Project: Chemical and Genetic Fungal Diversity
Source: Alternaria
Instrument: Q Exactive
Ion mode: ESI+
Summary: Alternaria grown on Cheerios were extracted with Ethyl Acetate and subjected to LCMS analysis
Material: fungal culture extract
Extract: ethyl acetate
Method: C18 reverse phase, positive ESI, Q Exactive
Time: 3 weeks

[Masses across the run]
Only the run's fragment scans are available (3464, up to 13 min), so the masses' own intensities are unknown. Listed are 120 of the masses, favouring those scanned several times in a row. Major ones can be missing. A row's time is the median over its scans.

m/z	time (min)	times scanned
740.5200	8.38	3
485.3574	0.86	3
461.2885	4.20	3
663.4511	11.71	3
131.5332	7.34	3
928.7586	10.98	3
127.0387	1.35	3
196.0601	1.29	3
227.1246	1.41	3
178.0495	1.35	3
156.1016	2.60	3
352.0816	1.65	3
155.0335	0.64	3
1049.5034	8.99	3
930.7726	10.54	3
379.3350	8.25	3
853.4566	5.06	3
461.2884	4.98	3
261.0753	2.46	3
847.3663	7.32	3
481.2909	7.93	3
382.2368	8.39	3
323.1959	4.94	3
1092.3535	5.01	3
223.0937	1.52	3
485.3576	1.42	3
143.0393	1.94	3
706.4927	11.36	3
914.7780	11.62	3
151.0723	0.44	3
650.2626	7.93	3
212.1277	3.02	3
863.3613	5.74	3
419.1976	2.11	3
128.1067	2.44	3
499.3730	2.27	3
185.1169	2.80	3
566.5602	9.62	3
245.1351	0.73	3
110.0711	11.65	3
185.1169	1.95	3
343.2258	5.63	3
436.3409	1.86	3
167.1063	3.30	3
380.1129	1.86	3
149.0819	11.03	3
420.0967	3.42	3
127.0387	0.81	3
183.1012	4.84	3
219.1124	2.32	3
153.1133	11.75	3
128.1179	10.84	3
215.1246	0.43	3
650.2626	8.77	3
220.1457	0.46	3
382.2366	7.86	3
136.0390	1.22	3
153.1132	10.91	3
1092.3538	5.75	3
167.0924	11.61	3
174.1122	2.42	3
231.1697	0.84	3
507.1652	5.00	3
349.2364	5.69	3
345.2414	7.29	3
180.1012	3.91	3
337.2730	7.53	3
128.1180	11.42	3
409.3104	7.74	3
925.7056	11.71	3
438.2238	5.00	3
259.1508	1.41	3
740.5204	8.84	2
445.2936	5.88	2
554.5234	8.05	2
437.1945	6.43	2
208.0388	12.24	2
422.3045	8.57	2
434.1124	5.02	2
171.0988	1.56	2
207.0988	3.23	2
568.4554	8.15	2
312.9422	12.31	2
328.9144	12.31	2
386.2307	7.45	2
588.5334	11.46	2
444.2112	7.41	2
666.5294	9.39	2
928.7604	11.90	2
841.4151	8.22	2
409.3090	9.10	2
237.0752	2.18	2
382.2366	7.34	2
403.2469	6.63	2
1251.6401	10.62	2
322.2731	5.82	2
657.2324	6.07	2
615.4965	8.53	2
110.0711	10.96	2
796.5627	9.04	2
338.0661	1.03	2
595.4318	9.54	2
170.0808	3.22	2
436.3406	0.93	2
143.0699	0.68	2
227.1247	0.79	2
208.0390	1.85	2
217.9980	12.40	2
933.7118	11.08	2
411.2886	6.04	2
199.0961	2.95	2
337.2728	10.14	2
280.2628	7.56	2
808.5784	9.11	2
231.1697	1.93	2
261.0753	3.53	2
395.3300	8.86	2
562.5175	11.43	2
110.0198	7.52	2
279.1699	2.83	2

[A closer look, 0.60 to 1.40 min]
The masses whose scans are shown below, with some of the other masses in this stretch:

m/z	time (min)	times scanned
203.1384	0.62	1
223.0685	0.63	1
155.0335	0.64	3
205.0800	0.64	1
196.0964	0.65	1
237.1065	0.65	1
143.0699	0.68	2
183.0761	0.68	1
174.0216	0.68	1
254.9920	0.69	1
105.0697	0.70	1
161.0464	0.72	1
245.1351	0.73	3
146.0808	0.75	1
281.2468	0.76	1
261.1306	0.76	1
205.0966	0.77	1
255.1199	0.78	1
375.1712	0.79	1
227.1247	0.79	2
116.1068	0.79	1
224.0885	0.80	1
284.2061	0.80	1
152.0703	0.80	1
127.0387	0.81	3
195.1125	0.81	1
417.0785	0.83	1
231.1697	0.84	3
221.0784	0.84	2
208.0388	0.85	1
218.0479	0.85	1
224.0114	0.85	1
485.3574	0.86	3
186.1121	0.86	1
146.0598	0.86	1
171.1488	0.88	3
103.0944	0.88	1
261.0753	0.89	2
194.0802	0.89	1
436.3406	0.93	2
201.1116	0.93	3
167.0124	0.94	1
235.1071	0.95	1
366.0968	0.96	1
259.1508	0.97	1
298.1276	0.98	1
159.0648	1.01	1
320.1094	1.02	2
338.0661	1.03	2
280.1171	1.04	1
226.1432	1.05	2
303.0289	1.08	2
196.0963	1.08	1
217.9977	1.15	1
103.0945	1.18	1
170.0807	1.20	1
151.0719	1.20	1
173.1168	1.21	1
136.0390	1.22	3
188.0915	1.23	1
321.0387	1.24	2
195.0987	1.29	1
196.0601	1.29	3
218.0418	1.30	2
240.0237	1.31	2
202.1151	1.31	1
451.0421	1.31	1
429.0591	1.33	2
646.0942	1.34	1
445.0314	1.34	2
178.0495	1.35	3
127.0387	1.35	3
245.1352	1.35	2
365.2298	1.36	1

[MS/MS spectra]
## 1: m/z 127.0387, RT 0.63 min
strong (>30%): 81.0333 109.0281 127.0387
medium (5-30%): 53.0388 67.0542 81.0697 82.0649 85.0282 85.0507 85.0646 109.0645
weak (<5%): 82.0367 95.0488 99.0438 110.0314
Composition C6H7O3+; not identified further.
Peak assignments:
m/z 53.0388 C4H5+ (loss of C2H2O3)
m/z 81.0333 C5H5O+ (loss of CH2O2)
m/z 85.0282 C4H5O2+ (loss of C2H2O)
m/z 99.0438 C5H7O2+ (loss of CO)
m/z 109.0281 C6H5O2+ (loss of H2O)
m/z 127.0387 C6H7O3+ precursor

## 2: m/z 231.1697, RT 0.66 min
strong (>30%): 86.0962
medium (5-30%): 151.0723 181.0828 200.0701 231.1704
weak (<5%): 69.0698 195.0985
C11H23N2O3+; most likely C11H22N2O3 as [M+H]+. No structure assigned.
Structure candidates for C11H22N2O3 [M+H]+, most likely first:
H-Ile-Val-OH, CCC(C)C(N)C(=O)NC(C(=O)O)C(C)C (0.06)
Leucylvaline, CC(C)CC(N)C(=O)NC(C(=O)O)C(C)C (0.04)
something else (0.90)
Peak assignments:
m/z 69.0698 C5H9+ (loss of C6H14N2O3)
m/z 86.0962 C5H12N+ (loss of C6H11NO3)
m/z 231.1704 C11H23N2O3+ precursor

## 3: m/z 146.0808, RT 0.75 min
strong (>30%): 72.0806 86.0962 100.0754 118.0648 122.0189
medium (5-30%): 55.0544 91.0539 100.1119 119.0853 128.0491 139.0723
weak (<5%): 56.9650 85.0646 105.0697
C6H12NO3+; most likely C6H11NO3 as [M+H]+. No structure assigned.
Structure candidates for C6H11NO3 [M+H]+, most likely first:
2-formamido-3-methylbutanoic acid, CC(C)C(NC=O)C(=O)O (0.48)
something else (0.52)
Peak assignments:
m/z 55.0544 C4H7+ (loss of C2H5NO3)
m/z 72.0806 C4H10N+ (loss of C2H2O3)
m/z 85.0646 C5H9O+ (loss of CH3NO2)
m/z 100.0754 C5H10NO+ (loss of CH2O2)

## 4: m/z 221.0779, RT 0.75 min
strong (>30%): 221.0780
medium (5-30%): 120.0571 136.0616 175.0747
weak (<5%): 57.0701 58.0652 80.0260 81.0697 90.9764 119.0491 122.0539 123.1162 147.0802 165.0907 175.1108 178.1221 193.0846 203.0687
Tentative composition C10H14NaO4+.

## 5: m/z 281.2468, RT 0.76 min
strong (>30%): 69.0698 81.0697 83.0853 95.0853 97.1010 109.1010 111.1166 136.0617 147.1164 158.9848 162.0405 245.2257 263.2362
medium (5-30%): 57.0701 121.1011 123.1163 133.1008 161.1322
Composition C18H33O2+; not identified further.
Peak assignments:
m/z 57.0701 C4H9+
m/z 69.0698 C5H9+
m/z 81.0697 C6H9+
m/z 83.0853 C6H11+ (loss of C12H22O2)
m/z 95.0853 C7H11+ (loss of C11H22O2)
m/z 97.1010 C7H13+ (loss of C11H20O2)
m/z 109.1010 C8H13+ (loss of C10H20O2)
m/z 111.1166 C8H15+ (loss of C10H18O2)
m/z 121.1011 C9H13+ (loss of C9H20O2)
m/z 123.1163 C9H15+ (loss of C9H18O2)
m/z 133.1008 C10H13+
m/z 147.1164 C11H15+
m/z 245.2257 C18H29+ (loss of 2 H2O)
m/z 263.2362 C18H31O+ (loss of H2O)

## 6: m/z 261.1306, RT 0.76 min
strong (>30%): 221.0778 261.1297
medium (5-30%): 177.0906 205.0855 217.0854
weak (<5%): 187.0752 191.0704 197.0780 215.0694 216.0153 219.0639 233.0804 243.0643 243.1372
Composition C10H22NaO6+; not identified further. This ion alone may not settle the call.

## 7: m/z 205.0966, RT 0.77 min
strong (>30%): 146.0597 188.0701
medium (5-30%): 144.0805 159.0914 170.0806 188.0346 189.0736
Level 2: Tryptophan | C11H12N2O2 | [M+H]+ | NC(Cc1c[nH]c2ccccc12)C(=O)O Alternative with the same formula: O=C(O)CNCc1c[nH]c2ccccc12.
Peak assignments:
m/z 144.0805 C10H10N+ (loss of CH3NO2)
m/z 146.0597 C9H8NO+ (loss of C2H5NO)
m/z 159.0914 C10H11N2+ (loss of CH2O2)
m/z 188.0701 C11H10NO2+ (loss of NH3)

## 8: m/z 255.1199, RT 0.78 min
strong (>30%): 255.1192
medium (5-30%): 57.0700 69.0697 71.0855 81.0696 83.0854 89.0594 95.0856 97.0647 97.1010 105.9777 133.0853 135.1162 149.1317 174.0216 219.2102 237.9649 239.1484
C11H20NaO5+; most likely C11H20O5 as [M+Na]+. No structure assigned. This ion alone may not settle the call.
Peak assignments:
m/z 57.0700 C4H9+ (loss of C7H11NaO5)
m/z 69.0697 C5H9+ (loss of C6H11NaO5)
m/z 71.0855 C5H11+ (loss of C6H9NaO5)
m/z 81.0696 C6H9+ (loss of C5H11NaO5)
m/z 83.0854 C6H11+ (loss of C5H9NaO5)
m/z 89.0594 C4H9O2+ (loss of C7H11NaO3)
m/z 95.0856 C7H11+ (loss of C4H9NaO5)
m/z 97.0647 C6H9O+ (loss of C5H11NaO4)
m/z 97.1010 C7H13+ (loss of C4H7NaO5)
m/z 133.0853 C6H13O3+ (loss of C5H7NaO2)
m/z 135.1162 C10H15+
m/z 255.1192 C11H20NaO5+ precursor

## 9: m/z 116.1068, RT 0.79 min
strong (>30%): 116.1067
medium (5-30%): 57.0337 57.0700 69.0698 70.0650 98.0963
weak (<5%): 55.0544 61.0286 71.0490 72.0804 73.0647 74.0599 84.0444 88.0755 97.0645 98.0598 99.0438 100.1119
Composition C6H14NO+; not identified further.
Peak assignments:
m/z 55.0544 C4H7+ (loss of C2H7NO)
m/z 57.0337 C3H5O+ (loss of C3H9N)
m/z 57.0700 C4H9+ (loss of C2H5NO)
m/z 69.0698 C5H9+ (loss of CH5NO)
m/z 70.0650 C4H8N+ (loss of C2H6O)
m/z 71.0490 C4H7O+ (loss of C2H7N)
m/z 72.0804 C4H10N+ (loss of C2H4O)
m/z 73.0647 C4H9O+ (loss of C2H5N)
m/z 74.0599 C3H8NO+ (loss of C3H6)
m/z 88.0755 C4H10NO+ (loss of C2H4)
m/z 98.0963 C6H12N+ (loss of H2O)
m/z 116.1067 C6H14NO+ precursor

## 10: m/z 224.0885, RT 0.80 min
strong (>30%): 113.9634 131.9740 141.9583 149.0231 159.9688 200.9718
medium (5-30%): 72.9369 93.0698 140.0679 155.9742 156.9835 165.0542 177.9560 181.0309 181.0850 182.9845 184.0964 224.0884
Fragments with one fitting formula: 93.0698 C7H9+.

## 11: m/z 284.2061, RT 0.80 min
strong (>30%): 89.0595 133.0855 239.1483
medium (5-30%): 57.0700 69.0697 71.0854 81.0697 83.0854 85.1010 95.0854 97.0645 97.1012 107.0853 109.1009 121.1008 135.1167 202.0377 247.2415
C12H30NO6+; most likely C12H26O6 as [M+NH4]+. No structure assigned.
Structure candidates for C12H26O6 [M+NH4]+, most likely first:
3,6,9,12,15-Pentaoxaheptadecan-1-ol, CCOCCOCCOCCOCCOCCO (0.11)
something else (0.89)
Peak assignments:
m/z 57.0700 C4H9+
m/z 69.0697 C5H9+
m/z 71.0854 C5H11+
m/z 81.0697 C6H9+
m/z 83.0854 C6H11+
m/z 85.1010 C6H13+
m/z 89.0595 C4H9O2+
m/z 95.0854 C7H11+
m/z 97.0645 C6H9O+
m/z 97.1012 C7H13+
m/z 107.0853 C8H11+
m/z 109.1009 C8H13+
m/z 121.1008 C9H13+
m/z 133.0855 C6H13O3+
m/z 135.1167 C10H15+
m/z 239.1483 C10H23O6+ (loss of C2H7N)

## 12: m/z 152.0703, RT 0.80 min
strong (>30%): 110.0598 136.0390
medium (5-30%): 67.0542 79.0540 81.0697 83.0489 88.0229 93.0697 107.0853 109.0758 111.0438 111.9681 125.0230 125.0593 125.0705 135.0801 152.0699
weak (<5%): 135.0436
Composition C8H10NO2+; not identified further.
Peak assignments:
m/z 67.0542 C5H7+ (loss of C3H3NO2)
m/z 79.0540 C6H7+ (loss of C2H3NO2)
m/z 81.0697 C6H9+ (loss of C2HNO2)
m/z 83.0489 C5H7O+ (loss of C3H3NO)
m/z 93.0697 C7H9+ (loss of CHNO2)
m/z 110.0598 C6H8NO+ (loss of C2H2O)
m/z 111.0438 C6H7O2+ (loss of C2H3N)
m/z 125.0593 C7H9O2+ (loss of HCN)
m/z 135.0436 C8H7O2+ (loss of NH3)
m/z 136.0390 C7H6NO2+ (loss of CH4)
m/z 152.0699 C8H10NO2+ precursor

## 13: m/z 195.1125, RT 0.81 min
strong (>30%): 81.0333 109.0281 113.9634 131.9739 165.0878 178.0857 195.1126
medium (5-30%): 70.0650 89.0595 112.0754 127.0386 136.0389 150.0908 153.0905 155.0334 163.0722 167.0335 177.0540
Tentative composition C10H15N2O2+.
Structure candidates for C10H14N2O2 [M+H]+, most likely first:
O=C1C2CCCN2C(=O)C2CCCN12 (0.22)
C=CCC1NC(=O)C2CCCN2C1=O (0.05)
something else (0.73)
Peak assignments:
m/z 70.0650 C4H8N+ (loss of C6H7NO2)
m/z 81.0333 C5H5O+ (loss of C5H10N2O)
m/z 109.0281 C6H5O2+ (loss of C4H10N2)
m/z 112.0754 C6H10NO+ (loss of C4H5NO)
m/z 136.0389 C7H6NO2+ (loss of C3H9N)
m/z 150.0908 C9H12NO+ (loss of CH3NO)
m/z 153.0905 C9H13O2+ (loss of CH2N2)
m/z 178.0857 C10H12NO2+ (loss of NH3)
m/z 195.1126 C10H15N2O2+ precursor

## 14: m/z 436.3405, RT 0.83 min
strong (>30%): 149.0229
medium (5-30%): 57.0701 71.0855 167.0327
[M+NH4]+ of C26H42O4; probably Diisononyl phthalate, CC(C)CCCCCCOC(=O)c1ccccc1C(=O)OCCCCCCC(C)C or a near isomer.
Peak assignments:
m/z 57.0701 C4H9+
m/z 71.0855 C5H11+
m/z 149.0229 C8H5O3+
m/z 167.0327 C8H7O4+

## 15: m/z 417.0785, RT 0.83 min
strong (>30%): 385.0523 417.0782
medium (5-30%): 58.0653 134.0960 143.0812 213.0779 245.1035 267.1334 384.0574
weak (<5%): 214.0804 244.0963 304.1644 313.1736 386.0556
Neutral losses: CH4O to 385.0523. Fragments with one fitting formula: 143.0812 C6H11N2O2+, 134.0960 C9H12N+, 58.0653 C3H8N+. Ranked ion formulas (unconfirmed): C11H18N6NaO8S+ 0.16.

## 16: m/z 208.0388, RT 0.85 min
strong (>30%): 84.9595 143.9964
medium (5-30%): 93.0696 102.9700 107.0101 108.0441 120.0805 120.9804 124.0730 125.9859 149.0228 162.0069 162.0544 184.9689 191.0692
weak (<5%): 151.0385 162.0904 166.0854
Tentative composition C8H11NNaO2S+. This ion alone may not settle the call.
Peak assignments:
m/z 93.0696 C7H9+ (loss of CH2NNaO2S)
m/z 107.0101 C4H4NaO2+ (loss of C4H7NS)
m/z 108.0441 C6H6NO+ (loss of C2H5NaOS)
m/z 120.0805 C8H10N+ (loss of HNaO2S)

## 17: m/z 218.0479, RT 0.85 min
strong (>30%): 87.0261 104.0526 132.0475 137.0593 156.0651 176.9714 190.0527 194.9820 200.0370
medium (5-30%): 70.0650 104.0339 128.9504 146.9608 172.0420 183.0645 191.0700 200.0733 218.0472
Tentative composition C8H12NO4S+.
Peak assignments:
m/z 70.0650 C4H8N+ (loss of C4H4O4S)
m/z 87.0261 C4H7S+ (loss of C4H5NO4)
m/z 104.0339 C3H6NO3+ (loss of C5H6OS)
m/z 104.0526 C4H10NS+ (loss of C4H2O4)
m/z 132.0475 C5H10NOS+ (loss of C3H2O3)
m/z 137.0593 C8H9O2+ (loss of H3NO2S)
m/z 146.9608 C3HNO4S+•
m/z 156.0651 C7H10NO3+ (loss of CH2OS)
m/z 172.0420 C7H10NO2S+ (loss of CH2O2)
m/z 190.0527 C7H12NO3S+ (loss of CO)
m/z 200.0370 C8H10NO3S+ (loss of H2O)
m/z 218.0472 C8H12NO4S+ precursor

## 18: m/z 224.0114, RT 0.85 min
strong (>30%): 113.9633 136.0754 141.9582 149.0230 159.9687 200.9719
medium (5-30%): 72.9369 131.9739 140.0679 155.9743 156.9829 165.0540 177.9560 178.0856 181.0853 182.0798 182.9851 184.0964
Reads as iron adduct ion (FeC7H10N3O2+).

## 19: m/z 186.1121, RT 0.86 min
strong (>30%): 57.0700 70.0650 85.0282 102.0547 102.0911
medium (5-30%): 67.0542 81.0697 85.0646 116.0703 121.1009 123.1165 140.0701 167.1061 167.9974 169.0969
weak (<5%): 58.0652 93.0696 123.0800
C9H16NO3+; most likely C9H15NO3 as [M+H]+. No structure assigned.
Structure candidates for C9H15NO3 [M+H]+, most likely first:
CC(=O)CC(=O)NC(=O)CC(C)C (in silico) (0.07)
2-methyl-N-(3-oxobutanoyl)butanamide, CCC(C)C(=O)NC(=O)CC(C)=O (0.06)
N-(3-oxobutanoyl)pentanamide, CCCCC(=O)NC(=O)CC(C)=O (0.04)
something else (0.83)
Peak assignments:
m/z 57.0700 C4H9+ (loss of C5H7NO3)
m/z 58.0652 C3H8N+ (loss of C6H8O3)
m/z 67.0542 C5H7+ (loss of C4H9NO3)
m/z 70.0650 C4H8N+ (loss of C5H8O3)
m/z 81.0697 C6H9+ (loss of C3H7NO3)
m/z 85.0282 C4H5O2+ (loss of C5H11NO)
m/z 85.0646 C5H9O+ (loss of C4H7NO2)
m/z 93.0696 C7H9+ (loss of C2H7NO3)
m/z 102.0547 C4H8NO2+ (loss of C5H8O)
m/z 102.0911 C5H12NO+ (loss of C4H4O2)
m/z 116.0703 C5H10NO2+ (loss of C4H6O)
m/z 123.0800 C8H11O+ (loss of CH5NO2)
m/z 140.0701 C7H10NO2+ (loss of C2H6O)

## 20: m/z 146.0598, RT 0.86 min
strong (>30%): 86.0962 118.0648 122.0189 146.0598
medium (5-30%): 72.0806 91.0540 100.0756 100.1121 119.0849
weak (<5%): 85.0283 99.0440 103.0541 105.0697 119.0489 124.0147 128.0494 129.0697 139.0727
Tentative composition C9H8NO+.

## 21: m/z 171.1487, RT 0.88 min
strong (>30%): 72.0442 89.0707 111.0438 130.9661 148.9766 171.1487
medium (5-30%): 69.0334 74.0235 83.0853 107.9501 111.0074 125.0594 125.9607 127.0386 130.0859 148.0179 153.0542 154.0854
Tentative composition C9H19N2O+. This scan alone may not settle the call. Some main peaks are unassigned, so the spectrum may be mixed.

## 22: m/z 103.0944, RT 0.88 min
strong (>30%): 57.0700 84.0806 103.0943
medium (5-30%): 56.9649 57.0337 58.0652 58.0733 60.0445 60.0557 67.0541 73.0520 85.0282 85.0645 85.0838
Composition C5H12NO+; not identified further. What was isolated is the M+1 isotope of that ion.

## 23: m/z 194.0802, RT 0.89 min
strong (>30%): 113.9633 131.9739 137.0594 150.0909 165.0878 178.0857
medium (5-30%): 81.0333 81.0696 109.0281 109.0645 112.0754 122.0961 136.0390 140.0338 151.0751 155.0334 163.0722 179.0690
Composition C10H12NO3+; not identified further. This scan alone may not settle the call.

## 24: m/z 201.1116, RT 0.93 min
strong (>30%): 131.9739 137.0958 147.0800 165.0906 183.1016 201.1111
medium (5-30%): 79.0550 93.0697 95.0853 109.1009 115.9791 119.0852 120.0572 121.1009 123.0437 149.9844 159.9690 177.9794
C10H17O4+; most likely C10H16O4 as [M+H]+. No structure assigned.
Peak assignments:
m/z 79.0550 C6H7+ (loss of C4H10O4)
m/z 93.0697 C7H9+ (loss of C3H8O4)
m/z 95.0853 C7H11+ (loss of C3H6O4)
m/z 109.1009 C8H13+ (loss of C2H4O4)
m/z 119.0852 C9H11+
m/z 120.0572 C8H8O+•
m/z 121.1009 C9H13+ (loss of CH4O4)
m/z 123.0437 C7H7O2+
m/z 137.0958 C9H13O+ (loss of CH2O2 + H2O)
m/z 147.0800 C10H11O+ (loss of 3 H2O)
m/z 165.0906 C10H13O2+ (loss of 2 H2O)
m/z 183.1016 C10H15O3+ (loss of H2O)
m/z 201.1111 C10H17O4+ precursor

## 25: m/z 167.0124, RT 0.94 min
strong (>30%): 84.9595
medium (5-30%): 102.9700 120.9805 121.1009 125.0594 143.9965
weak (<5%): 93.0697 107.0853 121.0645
Likely inorganic or metal-containing ion.

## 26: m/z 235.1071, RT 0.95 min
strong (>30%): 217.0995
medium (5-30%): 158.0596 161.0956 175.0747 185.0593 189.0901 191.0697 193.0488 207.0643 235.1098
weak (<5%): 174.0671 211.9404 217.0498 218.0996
Tentative composition C12H15N2O3+. This scan alone may not settle the call.

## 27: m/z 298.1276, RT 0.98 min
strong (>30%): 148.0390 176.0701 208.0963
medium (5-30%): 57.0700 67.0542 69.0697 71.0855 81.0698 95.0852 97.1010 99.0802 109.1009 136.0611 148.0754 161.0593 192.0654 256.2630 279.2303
Tentative composition C14H20NO6+.
Structure candidates for C14H19NO6 [M+H]+, most likely first:
Triticone E, CCC=C1C=CC(=O)C(O)C12C(=O)N(OC)C(C)(O)C2O (0.11)
something else (0.89)
Peak assignments:
m/z 57.0700 C4H9+
m/z 67.0542 C5H7+
m/z 69.0697 C5H9+
m/z 71.0855 C5H11+
m/z 81.0698 C6H9+
m/z 95.0852 C7H11+
m/z 97.1010 C7H13+
m/z 99.0802 C6H11O+ (loss of C8H9NO5)
m/z 109.1009 C8H13+ (loss of C6H7NO6)
m/z 148.0390 C8H6NO2+ (loss of C6H14O4)
m/z 148.0754 C9H10NO+ (loss of C5H10O5)
m/z 161.0593 C10H9O2+ (loss of C4H11NO4)
m/z 176.0701 C10H10NO2+ (loss of C4H10O4)
m/z 192.0654 C10H10NO3+ (loss of C4H10O3)
m/z 208.0963 C11H14NO3+ (loss of C3H6O3)

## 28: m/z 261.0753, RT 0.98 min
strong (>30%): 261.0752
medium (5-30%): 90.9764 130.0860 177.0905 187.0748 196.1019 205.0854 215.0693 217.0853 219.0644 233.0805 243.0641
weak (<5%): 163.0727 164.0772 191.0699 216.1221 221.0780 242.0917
Composition C14H13O5+; not identified further. May be an in-source fragment.
Peak assignments:
m/z 177.0905 C11H13O2+ (loss of C3O3)
m/z 187.0748 C12H11O2+ (loss of C2H2O3)
m/z 191.0699 C11H11O3+ (loss of C3H2O2)
m/z 205.0854 C12H13O3+ (loss of C2O2)
m/z 215.0693 C13H11O3+ (loss of CH2O2)
m/z 217.0853 C13H13O3+ (loss of CO2)
m/z 219.0644 C12H11O4+ (loss of C2H2O)
m/z 233.0805 C13H13O4+ (loss of CO)
m/z 243.0641 C14H11O4+ (loss of H2O)
m/z 261.0752 C14H13O5+ precursor

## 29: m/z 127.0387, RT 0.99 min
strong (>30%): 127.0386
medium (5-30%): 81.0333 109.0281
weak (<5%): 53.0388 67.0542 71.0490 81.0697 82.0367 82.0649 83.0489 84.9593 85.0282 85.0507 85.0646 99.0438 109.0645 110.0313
Composition C6H7O3+; not identified further.
Peak assignments:
m/z 53.0388 C4H5+ (loss of C2H2O3)
m/z 71.0490 C4H7O+ (loss of C2O2)
m/z 81.0333 C5H5O+ (loss of CH2O2)
m/z 83.0489 C5H7O+ (loss of CO2)
m/z 85.0282 C4H5O2+ (loss of C2H2O)
m/z 99.0438 C5H7O2+ (loss of CO)
m/z 109.0281 C6H5O2+ (loss of H2O)
m/z 127.0386 C6H7O3+ precursor

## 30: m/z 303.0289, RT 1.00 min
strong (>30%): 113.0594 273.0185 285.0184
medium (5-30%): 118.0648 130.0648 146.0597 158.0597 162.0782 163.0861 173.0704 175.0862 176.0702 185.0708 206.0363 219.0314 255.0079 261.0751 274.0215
C12H13Cl2N2O3+; most likely C12H12Cl2N2O3 as [M+H]+. No structure assigned.
Peak assignments:
m/z 113.0594 C6H9O2+ (loss of C6H4Cl2N2O)
m/z 118.0648 C8H8N+ (loss of C4H5Cl2NO3)
m/z 130.0648 C9H8N+ (loss of C3H5Cl2NO3)
m/z 146.0597 C9H8NO+ (loss of C3H5Cl2NO2)
m/z 158.0597 C10H8NO+ (loss of C2H5Cl2NO2)
m/z 162.0782 C9H10N2O+•
m/z 163.0861 C9H11N2O+ (loss of C3H2Cl2O2)
m/z 173.0704 C10H9N2O+ (loss of C2H4Cl2O2)
m/z 175.0862 C10H11N2O+ (loss of C2H2Cl2O2)
m/z 176.0702 C10H10NO2+ (loss of C2H3Cl2NO)
m/z 185.0708 C11H9N2O+
m/z 206.0363 C11H9ClNO+ (loss of CH4ClNO2)
m/z 219.0314 C11H8ClN2O+
m/z 255.0079 C11H9Cl2N2O+ (loss of CH4O2)
m/z 273.0185 C11H11Cl2N2O2+ (loss of CH2O)
m/z 285.0184 C12H11Cl2N2O2+ (loss of H2O)

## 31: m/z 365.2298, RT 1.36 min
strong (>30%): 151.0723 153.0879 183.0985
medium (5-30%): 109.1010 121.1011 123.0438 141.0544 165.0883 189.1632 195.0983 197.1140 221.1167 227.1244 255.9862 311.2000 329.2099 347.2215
Tentative composition C21H33O5+. This scan alone may not settle the call. Some main peaks are unassigned, so the spectrum may be mixed.

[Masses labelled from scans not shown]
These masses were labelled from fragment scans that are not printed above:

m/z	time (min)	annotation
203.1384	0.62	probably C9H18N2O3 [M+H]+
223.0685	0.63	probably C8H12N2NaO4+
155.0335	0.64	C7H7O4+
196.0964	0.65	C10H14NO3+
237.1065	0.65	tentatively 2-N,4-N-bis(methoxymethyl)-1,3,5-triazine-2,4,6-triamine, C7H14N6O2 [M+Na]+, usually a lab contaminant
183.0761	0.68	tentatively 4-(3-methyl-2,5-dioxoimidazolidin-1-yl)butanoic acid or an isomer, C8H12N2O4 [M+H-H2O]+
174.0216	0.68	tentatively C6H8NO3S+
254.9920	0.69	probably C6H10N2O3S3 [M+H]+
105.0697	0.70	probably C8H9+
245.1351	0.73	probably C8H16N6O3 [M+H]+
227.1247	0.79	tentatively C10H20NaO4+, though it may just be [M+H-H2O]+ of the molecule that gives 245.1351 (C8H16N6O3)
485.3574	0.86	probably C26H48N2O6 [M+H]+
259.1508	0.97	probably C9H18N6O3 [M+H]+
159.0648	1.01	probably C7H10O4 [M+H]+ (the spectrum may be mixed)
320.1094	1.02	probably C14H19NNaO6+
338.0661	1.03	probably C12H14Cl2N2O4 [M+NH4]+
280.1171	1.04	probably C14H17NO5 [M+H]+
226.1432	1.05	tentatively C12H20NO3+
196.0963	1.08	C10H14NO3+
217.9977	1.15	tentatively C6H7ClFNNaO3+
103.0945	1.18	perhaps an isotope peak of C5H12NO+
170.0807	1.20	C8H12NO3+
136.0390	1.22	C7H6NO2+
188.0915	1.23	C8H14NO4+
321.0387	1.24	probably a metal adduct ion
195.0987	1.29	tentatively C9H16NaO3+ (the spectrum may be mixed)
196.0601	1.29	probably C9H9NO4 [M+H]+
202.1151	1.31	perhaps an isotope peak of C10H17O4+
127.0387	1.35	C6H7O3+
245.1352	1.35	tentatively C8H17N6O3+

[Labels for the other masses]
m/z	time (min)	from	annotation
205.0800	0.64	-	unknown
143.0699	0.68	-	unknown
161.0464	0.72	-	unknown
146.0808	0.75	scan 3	probably C6H11NO3 [M+H]+
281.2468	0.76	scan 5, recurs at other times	C18H33O2+ (perhaps background, or a peak's tail)
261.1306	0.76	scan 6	probably C10H22NaO6+
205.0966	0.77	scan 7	putatively Tryptophan or an isomer, C11H12N2O2 [M+H]+
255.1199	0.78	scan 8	probably C11H20O5 [M+Na]+
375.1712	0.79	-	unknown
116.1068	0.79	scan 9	C6H14NO+
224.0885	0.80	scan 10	unknown
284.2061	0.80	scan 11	probably C12H26O6 [M+NH4]+
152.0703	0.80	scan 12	C8H10NO2+
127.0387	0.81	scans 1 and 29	C6H7O3+
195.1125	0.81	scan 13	tentatively C10H15N2O2+
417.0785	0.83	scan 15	unknown
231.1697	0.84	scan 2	probably C11H22N2O3 [M+H]+
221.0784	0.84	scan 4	tentatively C10H14NaO4+
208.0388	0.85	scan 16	tentatively C8H11NNaO2S+
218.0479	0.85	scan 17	tentatively C8H12NO4S+
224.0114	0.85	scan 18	probably an iron adduct ion
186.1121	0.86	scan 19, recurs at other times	probably C9H15NO3 [M+H]+ (perhaps background, or a peak's tail)
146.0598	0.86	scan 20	tentatively C9H8NO+
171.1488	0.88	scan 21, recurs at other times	tentatively C9H19N2O+ (the spectrum may be mixed) (perhaps background, or a peak's tail)
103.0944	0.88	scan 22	perhaps an isotope peak of C5H12NO+
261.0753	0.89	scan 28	C14H13O5+
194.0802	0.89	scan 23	probably C10H12NO3+
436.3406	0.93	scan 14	likely Diisononyl phthalate or an isomer, C26H42O4 [M+NH4]+, usually a lab contaminant
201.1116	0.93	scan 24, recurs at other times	probably C10H16O4 [M+H]+ (perhaps background, or a peak's tail)
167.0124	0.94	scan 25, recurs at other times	probably an inorganic or metal-containing ion (perhaps background, or a peak's tail)
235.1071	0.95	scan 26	tentatively C12H15N2O3+
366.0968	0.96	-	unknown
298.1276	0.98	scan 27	tentatively C14H20NO6+
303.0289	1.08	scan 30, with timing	probably [M+H-H2O]+ of the molecule that gives 338.0661 (C12H14Cl2N2O4)
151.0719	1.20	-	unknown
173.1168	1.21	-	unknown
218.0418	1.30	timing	probably [M+Na]+ of the molecule that gives 196.0601 (C9H9NO4)
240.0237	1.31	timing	probably [M+2Na-H]+ of the molecule that gives 196.0601 (C9H9NO4)
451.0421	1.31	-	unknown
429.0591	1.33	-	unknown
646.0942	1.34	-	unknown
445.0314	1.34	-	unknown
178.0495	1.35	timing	probably [M+H-H2O]+ of the molecule that gives 196.0601 (C9H9NO4)
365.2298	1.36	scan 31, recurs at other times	tentatively C21H33O5+ (the spectrum may be mixed) (perhaps background, or a peak's tail)

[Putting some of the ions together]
- At 1.03 min, 2 masses probably come from one molecule, C12H14Cl2N2O4: 338.0661 [M+NH4]+ and 303.0289 [M+H-H2O]+.
- At 1.29 min, 4 masses probably come from one molecule, C9H9NO4: 196.0601 [M+H]+, 218.0418 [M+Na]+, 178.0495 [M+H-H2O]+ and 240.0237 [M+2Na-H]+.